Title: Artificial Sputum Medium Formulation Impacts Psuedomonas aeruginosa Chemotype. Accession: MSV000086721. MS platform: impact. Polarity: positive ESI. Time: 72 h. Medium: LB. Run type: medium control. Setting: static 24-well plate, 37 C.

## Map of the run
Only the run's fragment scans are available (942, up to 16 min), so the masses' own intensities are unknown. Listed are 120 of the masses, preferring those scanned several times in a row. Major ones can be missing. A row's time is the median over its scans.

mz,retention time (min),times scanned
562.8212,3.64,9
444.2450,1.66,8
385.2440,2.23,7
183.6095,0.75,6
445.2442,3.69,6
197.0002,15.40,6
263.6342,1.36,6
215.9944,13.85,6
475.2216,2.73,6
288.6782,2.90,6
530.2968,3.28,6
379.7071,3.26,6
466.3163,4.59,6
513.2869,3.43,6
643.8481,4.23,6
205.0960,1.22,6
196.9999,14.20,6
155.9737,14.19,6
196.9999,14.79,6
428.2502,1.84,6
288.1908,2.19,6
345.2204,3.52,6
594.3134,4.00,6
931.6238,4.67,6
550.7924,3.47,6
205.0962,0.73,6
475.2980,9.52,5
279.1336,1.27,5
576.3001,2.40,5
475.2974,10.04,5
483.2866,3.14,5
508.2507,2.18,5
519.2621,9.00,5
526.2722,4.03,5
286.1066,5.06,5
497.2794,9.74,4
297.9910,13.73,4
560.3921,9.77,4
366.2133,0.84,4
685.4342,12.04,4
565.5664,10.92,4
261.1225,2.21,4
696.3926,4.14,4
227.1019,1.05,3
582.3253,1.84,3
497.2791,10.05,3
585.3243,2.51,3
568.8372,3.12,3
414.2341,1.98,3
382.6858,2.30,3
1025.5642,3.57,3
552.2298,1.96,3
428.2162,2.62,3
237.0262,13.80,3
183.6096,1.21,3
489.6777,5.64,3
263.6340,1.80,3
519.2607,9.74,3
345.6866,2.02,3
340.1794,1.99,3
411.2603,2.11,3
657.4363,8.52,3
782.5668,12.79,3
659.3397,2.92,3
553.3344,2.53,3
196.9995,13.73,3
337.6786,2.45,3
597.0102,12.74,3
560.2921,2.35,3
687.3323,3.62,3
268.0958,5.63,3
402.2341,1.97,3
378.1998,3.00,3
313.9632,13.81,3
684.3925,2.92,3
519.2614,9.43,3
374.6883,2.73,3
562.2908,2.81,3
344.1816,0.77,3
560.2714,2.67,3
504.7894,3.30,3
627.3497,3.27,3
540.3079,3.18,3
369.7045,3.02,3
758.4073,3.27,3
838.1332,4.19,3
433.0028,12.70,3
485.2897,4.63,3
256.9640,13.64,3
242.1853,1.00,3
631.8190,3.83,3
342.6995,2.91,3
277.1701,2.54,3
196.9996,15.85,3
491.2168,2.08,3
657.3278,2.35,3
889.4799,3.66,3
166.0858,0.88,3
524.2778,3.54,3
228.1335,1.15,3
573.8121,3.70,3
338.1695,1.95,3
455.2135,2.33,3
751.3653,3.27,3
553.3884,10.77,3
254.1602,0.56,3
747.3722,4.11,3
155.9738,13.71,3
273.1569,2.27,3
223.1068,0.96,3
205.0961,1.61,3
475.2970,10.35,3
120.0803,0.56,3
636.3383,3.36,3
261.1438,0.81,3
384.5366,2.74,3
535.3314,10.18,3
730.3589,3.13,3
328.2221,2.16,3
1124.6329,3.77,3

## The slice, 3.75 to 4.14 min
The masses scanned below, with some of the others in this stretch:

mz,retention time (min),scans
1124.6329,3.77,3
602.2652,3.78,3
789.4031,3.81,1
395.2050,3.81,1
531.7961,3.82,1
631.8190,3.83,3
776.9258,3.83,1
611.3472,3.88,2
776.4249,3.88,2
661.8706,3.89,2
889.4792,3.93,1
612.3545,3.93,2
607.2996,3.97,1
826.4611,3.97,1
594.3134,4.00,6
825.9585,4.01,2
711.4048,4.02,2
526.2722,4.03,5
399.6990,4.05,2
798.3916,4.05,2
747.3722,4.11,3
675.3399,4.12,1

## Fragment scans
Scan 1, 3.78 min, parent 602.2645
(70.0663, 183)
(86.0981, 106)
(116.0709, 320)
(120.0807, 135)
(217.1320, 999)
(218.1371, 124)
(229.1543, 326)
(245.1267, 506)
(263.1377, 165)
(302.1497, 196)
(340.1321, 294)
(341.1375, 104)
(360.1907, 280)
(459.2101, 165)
C29H40N5O7S+; most likely C29H39N5O7S as [M+H]+. No structure assigned. Confidence 0.97.
Candidates for C29H39N5O7S [M+H]+, with the chance of each:
  CSCCC(NC(=O)C1CCC(=O)N1)C(=O)N1CCCC1C(=O)NC(Cc1ccccc1)C(=O)N1CCCC1C(=O)O (in silico): 0.15
  other: 0.85
Peaks:
  340.1321: C15H22N3O4S+
  263.1377: C14H19N2O3+
  229.1543: C11H21N2O3+
  120.0807: C8H10N+
  116.0709: C5H10NO2+
  70.0663: C4H8N+

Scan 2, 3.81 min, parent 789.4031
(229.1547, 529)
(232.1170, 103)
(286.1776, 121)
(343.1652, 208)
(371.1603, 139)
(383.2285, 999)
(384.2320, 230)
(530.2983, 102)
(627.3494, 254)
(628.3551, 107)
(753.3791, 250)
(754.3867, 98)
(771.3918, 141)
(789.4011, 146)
C38H57N6O12+; most likely C38H56N6O12 as [M+H]+. No structure assigned. Confidence 0.92. Likely class: Carboxylic acids and derivatives.
Peaks:
  789.4011: C38H57N6O12+ (precursor)
  771.3918: C38H55N6O11+
  753.3791: C38H53N6O10+
  627.3494: C32H47N6O7+
  229.1547: C11H21N2O3+

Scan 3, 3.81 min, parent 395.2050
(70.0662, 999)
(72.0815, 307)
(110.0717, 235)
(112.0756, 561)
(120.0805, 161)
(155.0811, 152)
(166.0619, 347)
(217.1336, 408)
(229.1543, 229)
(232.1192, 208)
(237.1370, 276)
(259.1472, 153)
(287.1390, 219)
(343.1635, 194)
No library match. No confident formula. Low-mass fragments fit 120.0805 C8H10N+, 72.0815 C4H10N+, 70.0662 C4H8N+. Often a marker: 120.0805 (phenylalanine immonium), 70.0662 (proline immonium); isomers are possible.

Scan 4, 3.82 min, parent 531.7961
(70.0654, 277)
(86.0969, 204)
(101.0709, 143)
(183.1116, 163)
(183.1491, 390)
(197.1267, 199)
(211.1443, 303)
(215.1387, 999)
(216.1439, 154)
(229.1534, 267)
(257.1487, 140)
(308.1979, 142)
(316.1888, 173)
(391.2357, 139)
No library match. No confident formula. Low-mass fragments fit 101.0709 C4H9N2O+, 86.0969 C5H12N+, 70.0654 C4H8N+. Often a marker: 86.0969 (leucine or isoleucine immonium), 70.0654 (proline immonium); isomers are possible.

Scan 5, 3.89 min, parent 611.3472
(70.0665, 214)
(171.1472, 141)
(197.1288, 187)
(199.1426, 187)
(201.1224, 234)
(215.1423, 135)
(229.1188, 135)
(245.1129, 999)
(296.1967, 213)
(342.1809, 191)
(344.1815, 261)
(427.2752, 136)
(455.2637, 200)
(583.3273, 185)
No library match. No confident formula. Low-mass fragments fit 70.0665 C4H8N+. Often a marker: 70.0665 (proline immonium); isomers are possible.

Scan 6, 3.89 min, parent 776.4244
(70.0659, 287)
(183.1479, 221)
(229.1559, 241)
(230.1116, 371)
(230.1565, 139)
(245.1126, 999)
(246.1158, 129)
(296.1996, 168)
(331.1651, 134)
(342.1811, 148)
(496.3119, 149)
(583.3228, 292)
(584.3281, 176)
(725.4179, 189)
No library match. No confident formula. Low-mass fragments fit 70.0659 C4H8N+. Often a marker: 70.0659 (proline immonium); isomers are possible.

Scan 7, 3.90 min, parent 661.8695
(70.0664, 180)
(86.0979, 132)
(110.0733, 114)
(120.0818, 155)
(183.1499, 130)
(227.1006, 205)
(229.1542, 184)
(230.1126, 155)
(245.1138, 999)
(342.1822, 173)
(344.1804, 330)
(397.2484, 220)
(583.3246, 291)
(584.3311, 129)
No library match. No confident formula. Low-mass fragments fit 70.0664 C4H8N+. Often a marker: 70.0664 (proline immonium); isomers are possible.

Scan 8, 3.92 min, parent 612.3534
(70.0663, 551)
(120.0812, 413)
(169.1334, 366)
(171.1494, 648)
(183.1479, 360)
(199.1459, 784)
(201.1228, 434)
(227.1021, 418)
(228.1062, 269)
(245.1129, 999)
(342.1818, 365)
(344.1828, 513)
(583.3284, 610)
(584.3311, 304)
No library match. No confident formula. Low-mass fragments fit 120.0812 C8H10N+, 70.0663 C4H8N+. Often a marker: 120.0812 (phenylalanine immonium), 70.0663 (proline immonium); isomers are possible.

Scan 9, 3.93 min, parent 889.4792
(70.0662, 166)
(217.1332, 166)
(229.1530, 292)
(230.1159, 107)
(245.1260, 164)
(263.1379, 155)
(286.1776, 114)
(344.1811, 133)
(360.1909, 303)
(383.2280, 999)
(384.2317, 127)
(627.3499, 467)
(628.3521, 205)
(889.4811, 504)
[M+H]+ of C46H64N8O10; a weak lead is CCC(C)C(NC(=O)C1CCCN1C(=O)CNC(=O)C1CCCN1C(=O)C(Cc1ccccc1)NC(=O)C1CCCN1C(=O)C(Cc1ccc(O)cc1)NC(=O)C(N)C(C)C)C(=O)O or something close to it. Confidence 0.51. Likely class: Carboxylic acids and derivatives.
Candidates for C46H64N8O10 [M+H]+, with the chance of each:
  CCC(C)C(NC(=O)C1CCCN1C(=O)CNC(=O)C1CCCN1C(=O)C(Cc1ccccc1)NC(=O)C1CCCN1C(=O)C(Cc1ccc(O)cc1)NC(=O)C(N)C(C)C)C(=O)O: 0.38
  other: 0.62
Peaks:
  889.4811: C46H65N8O10+ (precursor)
  217.1332: C13H17N2O+
  70.0662: C4H8N+

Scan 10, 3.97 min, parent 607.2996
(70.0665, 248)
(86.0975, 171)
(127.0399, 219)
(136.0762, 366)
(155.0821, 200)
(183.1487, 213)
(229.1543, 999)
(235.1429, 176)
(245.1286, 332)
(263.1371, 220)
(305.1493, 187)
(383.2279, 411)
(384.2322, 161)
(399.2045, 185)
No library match. No confident formula. Low-mass fragments fit 86.0975 C5H12N+, 70.0665 C4H8N+. Often a marker: 86.0975 (leucine or isoleucine immonium), 70.0665 (proline immonium); isomers are possible.

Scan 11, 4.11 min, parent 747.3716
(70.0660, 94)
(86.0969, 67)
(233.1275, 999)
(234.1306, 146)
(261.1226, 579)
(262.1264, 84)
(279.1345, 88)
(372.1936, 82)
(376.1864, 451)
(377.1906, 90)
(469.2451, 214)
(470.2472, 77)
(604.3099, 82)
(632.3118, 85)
C39H51N6O9+; most likely C39H50N6O9 as [M+H]+. No structure assigned. Confidence 0.96. Likely class: Polypeptides.
Peaks:
  632.3118: C34H42N5O7+
  604.3099: C33H42N5O6+
  376.1864: C19H26N3O5+
  261.1226: C14H17N2O3+
  233.1275: C13H17N2O2+
  86.0969: C5H12N+
  70.0660: C4H8N+

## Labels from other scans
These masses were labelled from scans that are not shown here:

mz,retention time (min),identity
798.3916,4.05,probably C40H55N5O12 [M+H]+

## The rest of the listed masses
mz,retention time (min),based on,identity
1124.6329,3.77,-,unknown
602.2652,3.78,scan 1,probably C29H39N5O7S [M+H]+
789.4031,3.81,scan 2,probably C38H56N6O12 [M+H]+
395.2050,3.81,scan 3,unknown
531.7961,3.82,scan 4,unknown
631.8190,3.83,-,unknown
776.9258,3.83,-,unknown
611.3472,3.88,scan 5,unknown
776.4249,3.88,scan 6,unknown
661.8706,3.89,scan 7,unknown
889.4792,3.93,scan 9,"tentatively CCC(C)C(NC(=O)C1CCCN1C(=O)CNC(=O)C1CCCN1C(=O)C(Cc1ccccc1)NC(=O)C1CCCN1C(=O)C(Cc1ccc(O)cc1)NC(=O)C(N)C(C)C)C(=O)O or an isomer, C46H64N8O10 [M+H]+"
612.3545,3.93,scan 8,unknown
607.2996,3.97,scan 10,unknown
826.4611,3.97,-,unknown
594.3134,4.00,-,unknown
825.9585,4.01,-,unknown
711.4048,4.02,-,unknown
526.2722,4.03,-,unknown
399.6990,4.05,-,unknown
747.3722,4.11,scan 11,probably C39H50N6O9 [M+H]+
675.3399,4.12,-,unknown